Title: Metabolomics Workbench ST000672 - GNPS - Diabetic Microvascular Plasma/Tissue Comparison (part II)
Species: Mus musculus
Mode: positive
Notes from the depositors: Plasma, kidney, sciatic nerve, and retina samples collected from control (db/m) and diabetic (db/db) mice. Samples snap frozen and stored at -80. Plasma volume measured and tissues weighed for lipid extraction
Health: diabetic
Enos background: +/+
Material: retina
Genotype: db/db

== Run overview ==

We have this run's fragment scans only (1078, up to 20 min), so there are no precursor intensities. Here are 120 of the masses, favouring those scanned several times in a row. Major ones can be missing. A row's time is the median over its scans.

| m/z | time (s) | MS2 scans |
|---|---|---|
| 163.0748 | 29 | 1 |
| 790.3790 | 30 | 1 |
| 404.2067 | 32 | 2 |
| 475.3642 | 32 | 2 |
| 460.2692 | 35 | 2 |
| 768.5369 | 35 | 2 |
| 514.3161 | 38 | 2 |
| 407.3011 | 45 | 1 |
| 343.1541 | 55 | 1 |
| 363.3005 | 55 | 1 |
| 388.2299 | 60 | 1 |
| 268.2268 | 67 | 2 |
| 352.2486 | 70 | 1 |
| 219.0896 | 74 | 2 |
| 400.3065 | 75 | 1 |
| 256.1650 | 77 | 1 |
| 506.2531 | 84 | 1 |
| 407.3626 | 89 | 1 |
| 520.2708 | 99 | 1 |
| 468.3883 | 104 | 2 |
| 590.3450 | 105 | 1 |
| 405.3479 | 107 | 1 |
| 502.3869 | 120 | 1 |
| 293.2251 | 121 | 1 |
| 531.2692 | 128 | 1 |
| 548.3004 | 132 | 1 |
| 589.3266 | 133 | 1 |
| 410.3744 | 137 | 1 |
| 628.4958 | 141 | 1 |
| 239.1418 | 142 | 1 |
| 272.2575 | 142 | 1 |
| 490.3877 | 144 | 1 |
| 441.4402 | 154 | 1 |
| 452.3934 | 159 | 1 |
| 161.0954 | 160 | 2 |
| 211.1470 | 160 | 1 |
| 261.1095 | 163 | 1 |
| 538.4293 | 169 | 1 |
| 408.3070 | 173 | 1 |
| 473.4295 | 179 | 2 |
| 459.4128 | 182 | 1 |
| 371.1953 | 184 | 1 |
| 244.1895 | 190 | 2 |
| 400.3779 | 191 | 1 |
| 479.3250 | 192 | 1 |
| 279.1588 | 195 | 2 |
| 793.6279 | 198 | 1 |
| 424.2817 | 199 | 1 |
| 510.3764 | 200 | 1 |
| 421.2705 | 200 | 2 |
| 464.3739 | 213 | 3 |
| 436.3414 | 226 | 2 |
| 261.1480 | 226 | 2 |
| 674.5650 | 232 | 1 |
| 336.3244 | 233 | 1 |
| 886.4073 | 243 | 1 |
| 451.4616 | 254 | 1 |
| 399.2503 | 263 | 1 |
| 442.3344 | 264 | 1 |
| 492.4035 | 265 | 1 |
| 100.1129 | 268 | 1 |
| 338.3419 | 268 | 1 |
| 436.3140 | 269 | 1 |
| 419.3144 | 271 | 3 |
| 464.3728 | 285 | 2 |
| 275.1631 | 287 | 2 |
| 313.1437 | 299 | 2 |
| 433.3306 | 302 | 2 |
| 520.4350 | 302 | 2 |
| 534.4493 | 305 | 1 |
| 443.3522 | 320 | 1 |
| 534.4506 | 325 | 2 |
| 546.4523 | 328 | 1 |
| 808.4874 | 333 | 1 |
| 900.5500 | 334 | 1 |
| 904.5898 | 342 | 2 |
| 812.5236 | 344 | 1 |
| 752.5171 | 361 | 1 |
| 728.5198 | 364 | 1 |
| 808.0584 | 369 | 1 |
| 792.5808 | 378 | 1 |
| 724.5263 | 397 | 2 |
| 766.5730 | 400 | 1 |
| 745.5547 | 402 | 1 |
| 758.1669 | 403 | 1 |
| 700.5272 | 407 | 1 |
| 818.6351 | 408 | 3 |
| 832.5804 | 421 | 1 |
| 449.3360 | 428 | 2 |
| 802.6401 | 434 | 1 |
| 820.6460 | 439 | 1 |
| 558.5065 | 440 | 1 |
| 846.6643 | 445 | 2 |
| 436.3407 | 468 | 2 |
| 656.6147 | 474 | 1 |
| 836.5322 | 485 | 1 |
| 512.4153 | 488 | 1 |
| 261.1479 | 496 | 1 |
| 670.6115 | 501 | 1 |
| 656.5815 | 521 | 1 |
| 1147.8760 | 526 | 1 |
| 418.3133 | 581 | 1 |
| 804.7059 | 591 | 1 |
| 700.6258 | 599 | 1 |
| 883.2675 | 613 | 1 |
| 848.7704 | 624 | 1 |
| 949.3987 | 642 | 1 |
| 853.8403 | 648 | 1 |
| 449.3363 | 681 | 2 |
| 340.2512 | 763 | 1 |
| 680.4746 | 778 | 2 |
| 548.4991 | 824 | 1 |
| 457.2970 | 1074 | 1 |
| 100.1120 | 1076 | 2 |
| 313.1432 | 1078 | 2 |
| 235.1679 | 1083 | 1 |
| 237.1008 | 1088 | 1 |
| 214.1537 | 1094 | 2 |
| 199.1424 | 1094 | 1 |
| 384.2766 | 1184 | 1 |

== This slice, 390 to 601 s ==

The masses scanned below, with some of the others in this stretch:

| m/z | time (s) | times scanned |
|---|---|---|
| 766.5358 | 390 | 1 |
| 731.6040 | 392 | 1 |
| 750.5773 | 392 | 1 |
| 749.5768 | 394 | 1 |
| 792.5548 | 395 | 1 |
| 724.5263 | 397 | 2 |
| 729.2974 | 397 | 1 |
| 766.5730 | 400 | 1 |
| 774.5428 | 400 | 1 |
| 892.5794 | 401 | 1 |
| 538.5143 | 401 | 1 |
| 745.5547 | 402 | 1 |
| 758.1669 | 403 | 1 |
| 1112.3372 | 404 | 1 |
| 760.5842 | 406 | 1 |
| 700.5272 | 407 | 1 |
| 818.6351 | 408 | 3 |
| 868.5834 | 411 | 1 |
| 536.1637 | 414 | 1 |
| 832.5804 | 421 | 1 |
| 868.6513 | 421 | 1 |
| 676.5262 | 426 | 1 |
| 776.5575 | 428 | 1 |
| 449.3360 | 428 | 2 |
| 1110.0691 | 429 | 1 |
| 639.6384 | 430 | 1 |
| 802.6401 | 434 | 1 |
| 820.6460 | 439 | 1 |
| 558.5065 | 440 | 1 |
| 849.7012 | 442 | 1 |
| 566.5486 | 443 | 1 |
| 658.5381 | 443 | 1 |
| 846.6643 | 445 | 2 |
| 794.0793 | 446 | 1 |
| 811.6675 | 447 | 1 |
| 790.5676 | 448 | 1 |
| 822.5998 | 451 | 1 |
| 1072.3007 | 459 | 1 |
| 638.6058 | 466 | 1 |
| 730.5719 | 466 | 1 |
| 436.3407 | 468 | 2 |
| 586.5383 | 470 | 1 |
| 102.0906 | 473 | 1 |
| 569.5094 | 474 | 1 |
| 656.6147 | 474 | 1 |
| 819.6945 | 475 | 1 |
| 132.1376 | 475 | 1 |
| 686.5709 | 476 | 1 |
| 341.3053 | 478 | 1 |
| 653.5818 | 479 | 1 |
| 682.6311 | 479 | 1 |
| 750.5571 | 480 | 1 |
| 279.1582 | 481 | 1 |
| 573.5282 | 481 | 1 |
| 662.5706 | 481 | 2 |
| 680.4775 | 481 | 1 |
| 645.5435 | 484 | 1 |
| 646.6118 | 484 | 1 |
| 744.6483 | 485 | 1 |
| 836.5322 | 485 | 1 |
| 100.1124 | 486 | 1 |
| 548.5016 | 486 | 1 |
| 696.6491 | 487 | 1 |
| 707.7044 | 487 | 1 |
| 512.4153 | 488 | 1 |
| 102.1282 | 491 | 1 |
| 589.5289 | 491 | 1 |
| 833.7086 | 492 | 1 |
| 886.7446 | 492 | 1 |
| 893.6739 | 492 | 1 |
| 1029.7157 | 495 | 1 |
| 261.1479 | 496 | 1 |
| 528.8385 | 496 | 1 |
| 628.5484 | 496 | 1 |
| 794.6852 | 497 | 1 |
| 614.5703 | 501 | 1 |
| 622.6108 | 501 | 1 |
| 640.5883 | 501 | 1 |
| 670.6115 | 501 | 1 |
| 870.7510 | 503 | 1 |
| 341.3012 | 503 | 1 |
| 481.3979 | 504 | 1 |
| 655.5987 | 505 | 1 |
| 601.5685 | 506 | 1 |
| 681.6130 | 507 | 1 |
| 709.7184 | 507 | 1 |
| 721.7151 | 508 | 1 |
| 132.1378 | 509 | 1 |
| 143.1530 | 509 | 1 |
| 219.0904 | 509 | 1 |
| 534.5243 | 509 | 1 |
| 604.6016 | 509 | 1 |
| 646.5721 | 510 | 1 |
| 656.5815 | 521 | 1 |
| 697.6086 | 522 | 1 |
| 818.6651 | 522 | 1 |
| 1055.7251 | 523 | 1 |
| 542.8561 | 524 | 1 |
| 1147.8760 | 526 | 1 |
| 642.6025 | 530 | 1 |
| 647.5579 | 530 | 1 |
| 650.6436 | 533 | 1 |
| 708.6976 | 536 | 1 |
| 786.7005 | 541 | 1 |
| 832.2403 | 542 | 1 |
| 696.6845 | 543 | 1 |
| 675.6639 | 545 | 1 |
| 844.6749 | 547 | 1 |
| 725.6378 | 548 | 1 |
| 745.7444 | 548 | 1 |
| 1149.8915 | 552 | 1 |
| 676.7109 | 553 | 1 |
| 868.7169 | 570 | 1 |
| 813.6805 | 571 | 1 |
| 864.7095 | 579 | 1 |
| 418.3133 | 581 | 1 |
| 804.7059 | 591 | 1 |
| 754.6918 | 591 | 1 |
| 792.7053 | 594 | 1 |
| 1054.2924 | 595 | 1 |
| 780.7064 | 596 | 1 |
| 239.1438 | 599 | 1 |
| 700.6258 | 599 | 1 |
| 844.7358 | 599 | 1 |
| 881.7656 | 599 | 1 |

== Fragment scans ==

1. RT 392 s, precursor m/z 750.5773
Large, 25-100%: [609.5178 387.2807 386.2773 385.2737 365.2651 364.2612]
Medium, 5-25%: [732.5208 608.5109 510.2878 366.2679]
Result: Tentatively the lipid HexCer 36:1;O2 (C42H81NO8, [M+Na]+). Another ion of the same compound would help confirm this. Estimated probability 0.66.
Annotated peaks:
  365.2651 = C20H38NaO4+
  608.5109 = C33H70NO8+ loss of C9H11Na

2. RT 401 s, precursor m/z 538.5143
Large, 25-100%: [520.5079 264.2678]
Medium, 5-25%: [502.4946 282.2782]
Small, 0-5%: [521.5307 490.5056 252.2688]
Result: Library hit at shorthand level: Cer 18:1;O2/16:0 | C34H67NO3 | [M+H]+. Double-bond positions are not determined. (ceramide).
Annotated peaks:
  252.2688 = C17H34N+
  264.2678 = C18H34N+
  282.2782 = C18H36NO+
  502.4946 = C34H64NO+ loss of 2 H2O
  520.5079 = C34H66NO2+ loss of H2O

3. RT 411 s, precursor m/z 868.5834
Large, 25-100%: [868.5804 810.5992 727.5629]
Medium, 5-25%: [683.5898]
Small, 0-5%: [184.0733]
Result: phosphatidylethanolamine; PE 46:10; C51H82NO8P; [M+H]+.

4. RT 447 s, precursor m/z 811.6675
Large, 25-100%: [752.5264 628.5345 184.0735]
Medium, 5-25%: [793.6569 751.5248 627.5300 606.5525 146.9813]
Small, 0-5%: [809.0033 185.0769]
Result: Lipid SM 42:3;O2 (C47H91N2O6P, [M+H]+); chains and positions are not fixed. Estimated probability 0.94.
Annotated peaks:
  184.0735 = C5H15NO4P+
  793.6569 = C47H90N2O5P+ loss of H2O

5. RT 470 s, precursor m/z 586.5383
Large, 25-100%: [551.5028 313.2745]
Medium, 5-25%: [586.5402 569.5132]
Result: Level 3: DG 16:0_16:0 | C35H68O5 | [M+NH4]+.
Annotated peaks:
  313.2745 = C19H37O3+
  551.5028 = C35H67O4+ loss of H2O + NH3
  569.5132 = C35H69O5+ loss of NH3
  586.5402 = C35H72NO5+ precursor

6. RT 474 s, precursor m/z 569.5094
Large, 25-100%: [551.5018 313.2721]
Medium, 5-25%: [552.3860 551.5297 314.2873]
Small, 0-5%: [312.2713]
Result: Elutes with scan 5, and the two masses fit one molecule, C35H68O5, as [M+NH4]+ there and [M+H]+ here. So this ion is probably C35H69O5+.
Annotated peaks:
  313.2721 = C19H37O3+
  551.5018 = C35H67O4+ loss of H2O

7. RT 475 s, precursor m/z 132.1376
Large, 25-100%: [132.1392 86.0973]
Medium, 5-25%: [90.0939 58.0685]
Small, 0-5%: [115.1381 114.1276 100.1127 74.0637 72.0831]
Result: Ion C7H18NO+, likely [M+H]+ of C7H17NO; structure open. Estimated probability 0.78. Class: Organonitrogen compounds. This scan alone may not settle the call.
Annotated peaks:
  86.0973 = C5H12N+ loss of C2H6O
  132.1392 = C7H18NO+ precursor

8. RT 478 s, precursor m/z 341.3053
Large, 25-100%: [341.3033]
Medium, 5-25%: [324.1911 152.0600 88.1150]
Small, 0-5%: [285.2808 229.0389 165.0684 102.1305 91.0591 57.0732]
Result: Best ion formula, uncertain: C21H41O3+. This scan alone may not settle the call.

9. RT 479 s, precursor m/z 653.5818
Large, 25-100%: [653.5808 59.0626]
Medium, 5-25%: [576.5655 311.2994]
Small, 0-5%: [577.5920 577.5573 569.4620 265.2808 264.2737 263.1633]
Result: Ion formula C39H77N2O5+; adduct and structure open. Another ion of the same compound would help confirm this.

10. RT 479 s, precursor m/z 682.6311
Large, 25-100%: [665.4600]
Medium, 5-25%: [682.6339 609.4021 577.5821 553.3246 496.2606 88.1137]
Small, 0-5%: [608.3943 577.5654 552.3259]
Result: Best ion formula, uncertain: C42H84NO5+. Some main peaks are unassigned, so the spectrum may be mixed.

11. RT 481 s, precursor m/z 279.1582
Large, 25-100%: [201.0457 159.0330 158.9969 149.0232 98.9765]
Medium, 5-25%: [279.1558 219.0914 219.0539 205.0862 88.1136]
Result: Reads as calcium adduct ion (CaC10H27N2O4+). Estimated probability 0.73.

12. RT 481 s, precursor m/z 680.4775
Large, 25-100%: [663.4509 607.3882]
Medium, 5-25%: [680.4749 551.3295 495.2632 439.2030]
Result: [M+NH4]+ of C42H63O4P; probably Tris(2,4-di-tert-butylphenyl)phosphate, CC(C)(C)c1ccc(OP(=O)(Oc2ccc(C(C)(C)C)cc2C(C)(C)C)Oc2ccc(C(C)(C)C)cc2C(C)(C)C)c(C(C)(C)C)c1 or a near isomer. Estimated probability 0.78. Class: Organic phosphoric acids and derivatives.
Annotated peaks:
  439.2030 = C26H32O4P+
  495.2632 = C30H40O4P+ loss of C12H27N
  551.3295 = C34H48O4P+ loss of C8H19N
  607.3882 = C38H56O4P+ loss of C4H11N
  663.4509 = C42H64O4P+ loss of NH3
  680.4749 = C42H67NO4P+ precursor
Structure candidates for C42H63O4P [M+NH4]+, most likely first:
  Tris(2,4-di-tert-butylphenyl)phosphate, CC(C)(C)c1ccc(OP(=O)(Oc2ccc(C(C)(C)C)cc2C(C)(C)C)Oc2ccc(C(C)(C)C)cc2C(C)(C)C)c(C(C)(C)C)c1, p=36%
  tris(3,5-ditert-butylphenyl) phosphate, CC(C)(C)c1cc(OP(=O)(Oc2cc(C(C)(C)C)cc(C(C)(C)C)c2)Oc2cc(C(C)(C)C)cc(C(C)(C)C)c2)cc(C(C)(C)C)c1, p=4%
  other, p=60%

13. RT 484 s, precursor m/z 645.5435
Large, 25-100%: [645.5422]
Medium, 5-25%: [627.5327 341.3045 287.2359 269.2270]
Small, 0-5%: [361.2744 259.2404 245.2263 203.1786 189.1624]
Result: Ion formula C41H73O5+; adduct and structure open. Estimated probability 0.99. Class: Glycerolipids.
Annotated peaks:
  189.1624 = C14H21+
  203.1786 = C15H23+
  259.2404 = C19H31+
  269.2270 = C20H29+
  287.2359 = C20H31O+
  341.3045 = C21H41O3+
  361.2744 = C23H37O3+
  627.5327 = C41H71O4+ loss of H2O
  645.5422 = C41H73O5+ precursor

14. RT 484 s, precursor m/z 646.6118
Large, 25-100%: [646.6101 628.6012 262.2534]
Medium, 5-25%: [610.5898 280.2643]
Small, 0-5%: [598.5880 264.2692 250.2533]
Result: Ion formula C42H80NO3+; adduct and structure open. Estimated probability 0.99. Class: Sphingolipids.
Annotated peaks:
  262.2534 = C18H32N+
  264.2692 = C18H34N+
  280.2643 = C18H34NO+
  610.5898 = C42H76NO+ loss of 2 H2O
  628.6012 = C42H78NO2+ loss of H2O
  646.6101 = C42H80NO3+ precursor

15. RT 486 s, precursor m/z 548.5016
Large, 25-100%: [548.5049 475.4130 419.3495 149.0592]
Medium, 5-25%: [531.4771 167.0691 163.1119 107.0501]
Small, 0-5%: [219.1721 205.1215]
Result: [M+NH4]+ of C35H62O3; probably Irganox 1076, CCCCCCCCCCCCCCCCCCOC(=O)CCc1cc(C(C)(C)C)c(O)c(C(C)(C)C)c1 or a near isomer. Estimated probability 0.87. Class: Fatty Acyls.
Annotated peaks:
  107.0501 = C7H7O+
  149.0592 = C9H9O2+
  163.1119 = C11H15O+
  167.0691 = C9H11O3+
  205.1215 = C13H17O2+
  419.3495 = C27H47O3+ loss of C8H19N
  475.4130 = C31H55O3+ loss of C4H11N
  531.4771 = C35H63O3+ loss of NH3
  548.5049 = C35H66NO3+ precursor
Structure candidates for C35H62O3 [M+NH4]+, most likely first:
  Irganox 1076, CCCCCCCCCCCCCCCCCCOC(=O)CCc1cc(C(C)(C)C)c(O)c(C(C)(C)C)c1, p=39%
  octadecyl 3-(2,3-ditert-butyl-4-hydroxyphenyl)propanoate, CCCCCCCCCCCCCCCCCCOC(=O)CCc1ccc(O)c(C(C)(C)C)c1C(C)(C)C, p=3%
  other, p=58%

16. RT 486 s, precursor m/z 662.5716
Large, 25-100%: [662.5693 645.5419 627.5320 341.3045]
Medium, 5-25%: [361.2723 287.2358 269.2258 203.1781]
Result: [M+NH4]+ of DG 18:0_20:4, C41H72O5 (rule-based lipid annotation).
Annotated peaks:
  203.1781 = C15H23+
  269.2258 = C20H29+
  287.2358 = C20H31O+
  341.3045 = C21H41O3+
  361.2723 = C23H37O3+
  627.5320 = C41H71O4+ loss of H2O + NH3
  645.5419 = C41H73O5+ loss of NH3
  662.5693 = C41H76NO5+ precursor

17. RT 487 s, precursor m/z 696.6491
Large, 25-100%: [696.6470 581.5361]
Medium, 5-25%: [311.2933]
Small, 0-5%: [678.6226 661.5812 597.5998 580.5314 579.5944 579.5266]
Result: Tentatively 2-hydroxyethyl-methyl-bis(2-octadecanoyloxyethyl)azanium, CCCCCCCCCCCCCCCCCC(=O)OCC[N+](C)(CCO)CCOC(=O)CCCCCCCCCCCCCCCCC or a related isomer (C43H86NO5, [M]+). Estimated probability 0.51.
Annotated peaks:
  311.2933 = C20H39O2+
  580.5314 = C36H70NO4+ loss of C7H16O
  597.5998 = C42H77O+
  696.6470 = C43H86NO5+ precursor
Structure candidates, most likely first:
  2-hydroxyethyl-methyl-bis(2-octadecanoyloxyethyl)azanium, CCCCCCCCCCCCCCCCCC(=O)OCC[N+](C)(CCO)CCOC(=O)CCCCCCCCCCCCCCCCC as [M]+, p=41%
  CCCCCCCCCCCCCCCCCC(=O)OCCN(CCCO)CCOC(=O)CCCCCCCCCCCCCCCCC as [M+H]+, p=7%
  other, p=52%

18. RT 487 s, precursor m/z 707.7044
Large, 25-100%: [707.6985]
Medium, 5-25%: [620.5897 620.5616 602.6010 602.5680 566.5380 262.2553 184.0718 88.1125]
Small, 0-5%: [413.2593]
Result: Small ions: 88.1125 C5H14N+. No confident formula. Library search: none.

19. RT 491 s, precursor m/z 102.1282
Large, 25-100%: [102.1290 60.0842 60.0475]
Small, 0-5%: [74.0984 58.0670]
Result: Best ion formula, uncertain: C6H16N+.

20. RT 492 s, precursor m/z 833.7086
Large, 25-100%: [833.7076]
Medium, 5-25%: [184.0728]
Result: Tentatively the lipid SM 42:0;O3 (C47H97N2O7P, [M+H]+). This scan alone may not settle the call. Estimated probability 0.69.
Annotated peaks:
  184.0728 = C5H15NO4P+
  833.7076 = C47H98N2O7P+ precursor

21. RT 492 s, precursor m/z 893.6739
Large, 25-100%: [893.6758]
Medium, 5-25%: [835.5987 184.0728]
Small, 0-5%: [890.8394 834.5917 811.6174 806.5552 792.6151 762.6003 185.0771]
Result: Ion C51H94N2O8P+, likely [M+NH4]+ of C51H90NO8P; structure open. Estimated probability 0.71.
Annotated peaks:
  184.0728 = C5H15NO4P+
  835.5987 = C47H84N2O8P+ loss of C4H10
  893.6758 = C51H94N2O8P+ precursor

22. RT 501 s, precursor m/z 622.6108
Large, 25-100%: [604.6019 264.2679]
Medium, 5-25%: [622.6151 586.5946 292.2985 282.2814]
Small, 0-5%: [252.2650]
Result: Level 3: Cer 40:1;O2 | C40H79NO3 | [M+H]+.
Annotated peaks:
  264.2679 = C18H34N+
  292.2985 = C20H38N+
  586.5946 = C40H76NO+ loss of 2 H2O
  604.6019 = C40H78NO2+ loss of H2O
  622.6151 = C40H80NO3+ precursor

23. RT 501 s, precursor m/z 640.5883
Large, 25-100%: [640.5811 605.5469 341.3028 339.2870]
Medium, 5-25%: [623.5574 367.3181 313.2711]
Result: [M+NH4]+ of DG 36:1, C39H74O5 (rule-based lipid annotation).
Annotated peaks:
  339.2870 = C21H39O3+
  341.3028 = C21H41O3+
  367.3181 = C23H43O3+
  605.5469 = C39H73O4+ loss of H2O + NH3
  623.5574 = C39H75O5+ loss of NH3
  640.5811 = C39H78NO5+ precursor

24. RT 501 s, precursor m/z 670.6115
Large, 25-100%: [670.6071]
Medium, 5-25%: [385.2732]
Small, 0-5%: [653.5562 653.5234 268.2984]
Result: Ion formula C42H81NNaO3+; adduct and structure open. Another ion of the same compound would help confirm this.

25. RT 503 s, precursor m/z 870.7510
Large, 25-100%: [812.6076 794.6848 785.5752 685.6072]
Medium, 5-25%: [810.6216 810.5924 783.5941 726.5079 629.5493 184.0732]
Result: Best ion formula, uncertain: C55H100NO6+.

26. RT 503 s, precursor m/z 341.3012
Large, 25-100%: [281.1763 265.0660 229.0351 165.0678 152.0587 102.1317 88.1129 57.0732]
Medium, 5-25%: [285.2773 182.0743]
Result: Small ions: 88.1129 C5H14N+. No confident formula. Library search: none.

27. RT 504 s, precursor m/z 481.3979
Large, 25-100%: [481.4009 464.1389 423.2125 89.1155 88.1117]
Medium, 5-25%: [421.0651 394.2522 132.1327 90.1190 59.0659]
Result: Small ions: 88.1117 C5H14N+. No confident formula. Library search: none.

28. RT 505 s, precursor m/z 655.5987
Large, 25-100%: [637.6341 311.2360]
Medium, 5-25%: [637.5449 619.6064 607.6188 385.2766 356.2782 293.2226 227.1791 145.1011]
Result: Best ion formula, uncertain: C39H79N2O5+. Another ion of the same compound would help confirm this.

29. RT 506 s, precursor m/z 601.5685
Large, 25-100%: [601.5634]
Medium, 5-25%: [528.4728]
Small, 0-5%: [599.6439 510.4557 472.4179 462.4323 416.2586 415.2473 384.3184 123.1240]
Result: Tentative formulas, best first: C44H73+, score 0.34. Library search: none.

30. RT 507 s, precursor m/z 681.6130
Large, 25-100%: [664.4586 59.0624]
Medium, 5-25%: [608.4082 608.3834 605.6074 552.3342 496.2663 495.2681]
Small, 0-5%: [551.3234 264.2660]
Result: Best ion formula, uncertain: C41H81N2O5+. Another ion of the same compound would help confirm this.

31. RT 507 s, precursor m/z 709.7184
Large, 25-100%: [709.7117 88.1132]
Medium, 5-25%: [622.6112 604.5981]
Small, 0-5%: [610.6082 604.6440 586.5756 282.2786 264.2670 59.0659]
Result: Small ions: 88.1132 C5H14N+. Tentative formulas, best first: C45H93N2O3+, score 0.26. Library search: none.

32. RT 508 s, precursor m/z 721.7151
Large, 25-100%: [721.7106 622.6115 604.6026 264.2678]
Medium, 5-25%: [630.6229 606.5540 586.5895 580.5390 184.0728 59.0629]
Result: Tentative formulas, best first: C46H93N2O3+, score 0.11. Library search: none.

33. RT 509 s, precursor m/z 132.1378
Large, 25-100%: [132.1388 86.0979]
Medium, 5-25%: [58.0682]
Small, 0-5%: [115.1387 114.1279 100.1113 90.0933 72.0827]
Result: Best ion formula, uncertain: C7H18NO+. This scan alone may not settle the call.

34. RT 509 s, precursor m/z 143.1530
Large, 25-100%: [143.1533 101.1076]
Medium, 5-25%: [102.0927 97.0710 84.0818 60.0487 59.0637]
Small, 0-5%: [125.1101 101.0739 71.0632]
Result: Ion C8H19N2+, likely [M+H]+ of C8H18N2; structure open. Estimated probability 0.87. Class: Organonitrogen compounds.
Annotated peaks:
  84.0818 = C5H10N+ loss of C3H9N
  101.1076 = C5H13N2+ loss of C3H6
  143.1533 = C8H19N2+ precursor
Structure candidates for C8H18N2 [M+H]+, most likely first:
  N,N'-di(propan-2-yl)ethene-1,2-diamine, CC(C)NC=CNC(C)C, p=6%
  N,N'-di(propan-2-yl)ethanimidamide, CC(=NC(C)C)NC(C)C, p=6%
  other, p=88%

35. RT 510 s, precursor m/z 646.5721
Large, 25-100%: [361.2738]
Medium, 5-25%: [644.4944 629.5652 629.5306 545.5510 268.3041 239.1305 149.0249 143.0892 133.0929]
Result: Best ion formula, uncertain: C41H76NO4+.
Annotated peaks:
  361.2738 = C23H37O3+

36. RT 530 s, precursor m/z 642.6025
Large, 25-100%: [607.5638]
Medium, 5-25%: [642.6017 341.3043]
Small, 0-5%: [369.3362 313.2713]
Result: Level 3: DG 18:0_18:0 | C39H76O5 | [M+NH4]+.
Annotated peaks:
  341.3043 = C21H41O3+
  607.5638 = C39H75O4+ loss of H2O + NH3
  642.6017 = C39H80NO5+ precursor

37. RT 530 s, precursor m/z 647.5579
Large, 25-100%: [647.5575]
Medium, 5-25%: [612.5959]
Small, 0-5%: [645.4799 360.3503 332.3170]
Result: Elutes with scan 36, and together they fit one molecule, C39H76O5, as [M+NH4]+ there and [M+Na]+ here. So this ion is probably C39H76NaO5+.

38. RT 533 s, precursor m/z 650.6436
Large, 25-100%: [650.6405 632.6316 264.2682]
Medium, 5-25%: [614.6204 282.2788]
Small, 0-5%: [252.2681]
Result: Level 3: Cer 18:1;O2/24:0 | C42H83NO3 | [M+H]+. Double-bond positions are not determined.
Annotated peaks:
  264.2682 = C18H34N+
  282.2788 = C18H36NO+
  614.6204 = C42H80NO+ loss of 2 H2O
  632.6316 = C42H82NO2+ loss of H2O
  650.6405 = C42H84NO3+ precursor

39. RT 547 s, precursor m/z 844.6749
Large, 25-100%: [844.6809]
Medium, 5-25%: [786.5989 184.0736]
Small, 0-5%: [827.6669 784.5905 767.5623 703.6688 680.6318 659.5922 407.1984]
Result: Fragments are those of a phosphatidylcholine. Mass fits PC 40:1, C48H94NO8P, as [M+H]+.
Annotated peaks:
  184.0736 = C5H15NO4P+
  659.5922 = C43H79O4+
  680.6318 = C46H82NO2+
  703.6688 = C43H92O4P+ loss of C5H3NO4
  786.5989 = C44H85NO8P+ loss of C4H10
  844.6809 = C48H95NO8P+ precursor

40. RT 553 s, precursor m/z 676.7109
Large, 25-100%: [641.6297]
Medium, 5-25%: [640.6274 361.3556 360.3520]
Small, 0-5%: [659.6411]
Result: Likely inorganic or metal-containing ion. Estimated probability 0.80.

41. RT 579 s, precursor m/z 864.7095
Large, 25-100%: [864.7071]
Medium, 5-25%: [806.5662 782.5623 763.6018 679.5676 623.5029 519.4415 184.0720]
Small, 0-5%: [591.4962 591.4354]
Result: Level 3: TG 52:8 | C55H90O6 | [M+NH4]+.
Annotated peaks:
  519.4415 = C33H59O4+
  591.4962 = C37H67O5+
  623.5029 = C41H67O4+
  679.5676 = C45H75O4+ loss of C10H19NO2
  864.7071 = C55H94NO6+ precursor

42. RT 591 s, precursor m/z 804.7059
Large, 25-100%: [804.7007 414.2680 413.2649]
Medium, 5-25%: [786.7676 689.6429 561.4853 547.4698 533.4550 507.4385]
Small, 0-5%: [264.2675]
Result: [M+NH4]+ of TG 47:3, C50H90O6 (rule-based lipid annotation). Sum composition; the individual chains are not resolved.
Annotated peaks:
  264.2675 = C18H34N+
  507.4385 = C32H59O4+
  533.4550 = C34H61O4+
  547.4698 = C35H63O4+
  561.4853 = C36H65O4+
  689.6429 = C45H85O4+ loss of C5H9NO2
  804.7007 = C50H94NO6+ precursor

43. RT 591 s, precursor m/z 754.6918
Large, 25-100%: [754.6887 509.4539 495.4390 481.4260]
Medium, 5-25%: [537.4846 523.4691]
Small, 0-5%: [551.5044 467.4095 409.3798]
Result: triacylglycerol; TG 43:0; C46H88O6; [M+NH4]+.
Annotated peaks:
  467.4095 = C29H55O4+
  481.4260 = C30H57O4+
  495.4390 = C31H59O4+
  509.4539 = C32H61O4+
  523.4691 = C33H63O4+
  537.4846 = C34H65O4+
  551.5044 = C35H67O4+
  754.6887 = C46H92NO6+ precursor

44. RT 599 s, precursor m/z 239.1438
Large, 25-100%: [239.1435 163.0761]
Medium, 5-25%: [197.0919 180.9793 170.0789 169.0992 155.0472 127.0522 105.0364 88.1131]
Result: Small ions: 88.1131 C5H14N+. No confident formula. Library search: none.

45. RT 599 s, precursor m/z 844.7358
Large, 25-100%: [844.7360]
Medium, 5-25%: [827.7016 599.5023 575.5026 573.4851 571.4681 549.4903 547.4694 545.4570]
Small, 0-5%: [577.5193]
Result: Ion formula C53H98NO6+; adduct and structure open. Estimated probability 1.00. Class: Glycerolipids.
Annotated peaks:
  545.4570 = C35H61O4+
  547.4694 = C35H63O4+
  549.4903 = C35H65O4+
  571.4681 = C37H63O4+
  573.4851 = C37H65O4+
  575.5026 = C37H67O4+
  577.5193 = C37H69O4+
  599.5023 = C39H67O4+
  844.7360 = C53H98NO6+ precursor

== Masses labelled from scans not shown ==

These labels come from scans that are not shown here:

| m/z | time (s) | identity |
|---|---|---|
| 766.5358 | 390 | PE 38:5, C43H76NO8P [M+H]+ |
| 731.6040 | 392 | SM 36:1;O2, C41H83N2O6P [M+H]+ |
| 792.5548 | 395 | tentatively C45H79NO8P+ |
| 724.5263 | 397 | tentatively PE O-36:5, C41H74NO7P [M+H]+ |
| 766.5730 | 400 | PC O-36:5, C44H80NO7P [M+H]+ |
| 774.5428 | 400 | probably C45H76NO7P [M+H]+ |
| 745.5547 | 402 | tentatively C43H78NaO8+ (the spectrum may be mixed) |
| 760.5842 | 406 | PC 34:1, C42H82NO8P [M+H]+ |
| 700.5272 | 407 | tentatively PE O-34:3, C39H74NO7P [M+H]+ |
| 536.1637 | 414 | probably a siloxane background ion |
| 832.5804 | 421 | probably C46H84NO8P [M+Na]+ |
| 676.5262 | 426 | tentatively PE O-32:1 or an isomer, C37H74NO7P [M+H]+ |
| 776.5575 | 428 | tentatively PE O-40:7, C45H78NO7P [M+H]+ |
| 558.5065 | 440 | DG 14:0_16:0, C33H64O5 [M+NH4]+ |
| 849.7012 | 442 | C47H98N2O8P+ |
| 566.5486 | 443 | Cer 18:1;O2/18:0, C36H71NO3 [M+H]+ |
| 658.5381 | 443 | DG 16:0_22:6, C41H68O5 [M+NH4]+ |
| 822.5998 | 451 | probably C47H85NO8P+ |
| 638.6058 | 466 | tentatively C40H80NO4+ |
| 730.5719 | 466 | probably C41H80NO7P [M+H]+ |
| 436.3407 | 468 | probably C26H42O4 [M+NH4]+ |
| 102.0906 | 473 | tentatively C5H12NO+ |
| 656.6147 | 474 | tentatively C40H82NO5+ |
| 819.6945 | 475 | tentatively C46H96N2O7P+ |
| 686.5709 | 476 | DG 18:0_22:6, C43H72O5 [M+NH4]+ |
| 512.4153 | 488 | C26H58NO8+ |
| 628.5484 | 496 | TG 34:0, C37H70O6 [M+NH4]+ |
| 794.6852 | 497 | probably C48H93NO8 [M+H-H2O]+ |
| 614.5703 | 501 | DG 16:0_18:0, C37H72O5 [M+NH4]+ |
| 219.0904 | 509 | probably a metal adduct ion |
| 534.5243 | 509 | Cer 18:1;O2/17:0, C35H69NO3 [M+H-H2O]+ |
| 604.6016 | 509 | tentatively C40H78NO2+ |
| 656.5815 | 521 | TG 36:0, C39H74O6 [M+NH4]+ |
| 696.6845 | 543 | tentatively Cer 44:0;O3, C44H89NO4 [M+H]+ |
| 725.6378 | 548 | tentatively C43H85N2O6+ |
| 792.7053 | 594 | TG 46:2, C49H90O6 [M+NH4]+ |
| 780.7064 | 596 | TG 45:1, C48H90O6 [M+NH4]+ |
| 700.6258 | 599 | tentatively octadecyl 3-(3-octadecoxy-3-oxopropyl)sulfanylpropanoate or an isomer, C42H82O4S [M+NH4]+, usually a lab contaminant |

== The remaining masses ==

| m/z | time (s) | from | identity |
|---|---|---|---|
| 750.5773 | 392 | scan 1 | tentatively HexCer 36:1;O2, C42H81NO8 [M+Na]+ |
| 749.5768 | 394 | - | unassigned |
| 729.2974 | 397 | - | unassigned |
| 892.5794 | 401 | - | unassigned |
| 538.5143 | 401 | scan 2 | putatively Cer 18:1;O2/16:0, C34H67NO3 [M+H]+ |
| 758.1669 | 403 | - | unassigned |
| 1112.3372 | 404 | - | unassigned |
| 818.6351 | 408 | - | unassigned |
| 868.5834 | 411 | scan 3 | PE 46:10, C51H82NO8P [M+H]+ |
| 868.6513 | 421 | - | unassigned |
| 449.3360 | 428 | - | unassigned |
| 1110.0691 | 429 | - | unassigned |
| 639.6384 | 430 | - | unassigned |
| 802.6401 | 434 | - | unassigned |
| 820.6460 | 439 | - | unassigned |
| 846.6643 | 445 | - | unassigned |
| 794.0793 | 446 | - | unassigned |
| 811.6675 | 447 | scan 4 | SM 42:3;O2, C47H91N2O6P [M+H]+ |
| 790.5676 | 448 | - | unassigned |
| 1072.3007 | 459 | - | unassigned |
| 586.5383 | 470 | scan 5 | DG 16:0_16:0, C35H68O5 [M+NH4]+ |
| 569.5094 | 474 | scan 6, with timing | probably [M+H]+ of the molecule that gives 586.5383 (DG 16:0_16:0) |
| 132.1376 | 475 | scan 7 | probably C7H17NO [M+H]+ |
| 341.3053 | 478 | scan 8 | tentatively C21H41O3+ |
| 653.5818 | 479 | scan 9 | probably C39H77N2O5+ |
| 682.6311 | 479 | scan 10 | tentatively C42H84NO5+ (the spectrum may be mixed) |
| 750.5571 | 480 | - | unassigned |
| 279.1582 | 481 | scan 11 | probably a calcium adduct ion |
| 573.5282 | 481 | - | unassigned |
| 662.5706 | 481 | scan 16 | DG 18:0_20:4, C41H72O5 [M+NH4]+ |
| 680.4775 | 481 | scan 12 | likely Tris(2,4-di-tert-butylphenyl)phosphate or an isomer, C42H63O4P [M+NH4]+, usually a lab contaminant |
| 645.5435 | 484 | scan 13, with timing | probably [M+H]+ of the molecule that gives 662.5706 (DG 18:0_20:4) |
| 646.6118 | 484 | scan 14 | C42H80NO3+ |
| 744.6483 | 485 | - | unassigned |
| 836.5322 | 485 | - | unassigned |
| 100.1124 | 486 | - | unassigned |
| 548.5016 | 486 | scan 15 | likely Irganox 1076 or an isomer, C35H62O3 [M+NH4]+, usually a lab contaminant |
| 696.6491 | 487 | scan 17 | tentatively 2-hydroxyethyl-methyl-bis(2-octadecanoyloxyethyl)azanium or an isomer, C43H86NO5 [M]+, usually a lab contaminant |
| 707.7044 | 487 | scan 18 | unassigned |
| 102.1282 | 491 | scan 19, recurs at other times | tentatively C6H16N+ (perhaps background, or a peak's tail) |
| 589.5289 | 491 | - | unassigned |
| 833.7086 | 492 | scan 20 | tentatively SM 42:0;O3, C47H97N2O7P [M+H]+ |
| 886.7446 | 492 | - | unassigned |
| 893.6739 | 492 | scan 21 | probably C51H90NO8P [M+NH4]+ |
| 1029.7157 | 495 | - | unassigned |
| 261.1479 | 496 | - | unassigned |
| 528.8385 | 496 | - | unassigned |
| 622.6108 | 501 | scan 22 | Cer 40:1;O2, C40H79NO3 [M+H]+ |
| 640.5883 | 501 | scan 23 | DG 36:1, C39H74O5 [M+NH4]+ |
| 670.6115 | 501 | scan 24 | probably C42H81NNaO3+ |
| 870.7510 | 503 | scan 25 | tentatively C55H100NO6+ |
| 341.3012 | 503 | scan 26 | unassigned |
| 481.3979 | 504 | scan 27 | unassigned |
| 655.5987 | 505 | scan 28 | tentatively C39H79N2O5+ |
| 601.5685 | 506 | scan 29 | unassigned |
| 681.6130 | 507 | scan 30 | tentatively C41H81N2O5+ |
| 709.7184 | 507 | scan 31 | unassigned |
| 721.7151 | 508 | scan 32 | unassigned |
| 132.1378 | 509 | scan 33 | tentatively C7H18NO+ |
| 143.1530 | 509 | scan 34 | probably C8H18N2 [M+H]+ |
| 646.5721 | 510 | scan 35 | tentatively C41H76NO4+ |
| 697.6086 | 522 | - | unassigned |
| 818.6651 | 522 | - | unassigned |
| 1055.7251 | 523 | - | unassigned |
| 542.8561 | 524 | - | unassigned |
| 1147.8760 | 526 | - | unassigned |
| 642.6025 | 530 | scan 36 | DG 18:0_18:0, C39H76O5 [M+NH4]+ |
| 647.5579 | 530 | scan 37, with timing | probably [M+Na]+ of the molecule that gives 642.6025 (DG 18:0_18:0) |
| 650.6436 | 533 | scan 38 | Cer 18:1;O2/24:0, C42H83NO3 [M+H]+ |
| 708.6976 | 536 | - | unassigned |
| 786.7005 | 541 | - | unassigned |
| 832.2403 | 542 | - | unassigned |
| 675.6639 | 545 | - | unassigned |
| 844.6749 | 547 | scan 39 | PC 40:1, C48H94NO8P [M+H]+ |
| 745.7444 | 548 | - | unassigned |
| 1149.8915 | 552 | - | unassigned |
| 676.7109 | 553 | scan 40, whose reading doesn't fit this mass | unassigned |
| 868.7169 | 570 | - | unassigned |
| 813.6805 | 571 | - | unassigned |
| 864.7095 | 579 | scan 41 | TG 52:8, C55H90O6 [M+NH4]+ |
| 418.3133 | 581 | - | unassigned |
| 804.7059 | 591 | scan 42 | TG 47:3, C50H90O6 [M+NH4]+ |
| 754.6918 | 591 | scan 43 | TG 43:0, C46H88O6 [M+NH4]+ |
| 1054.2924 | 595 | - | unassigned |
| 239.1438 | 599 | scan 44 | unassigned |
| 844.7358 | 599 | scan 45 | C53H98NO6+ |
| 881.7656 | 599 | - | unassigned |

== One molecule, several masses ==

- At 470 s, 2 masses probably come from one molecule, DG 16:0_16:0 (C35H68O5): 586.5383 [M+NH4]+ and 569.5094 [M+H]+.
- At 481 s, 2 masses probably come from one molecule, DG 18:0_20:4 (C41H72O5): 662.5706 [M+NH4]+ and 645.5435 [M+H]+.
- At 530 s, 2 masses probably come from one molecule, DG 18:0_18:0 (C39H76O5): 642.6025 [M+NH4]+ and 647.5579 [M+Na]+.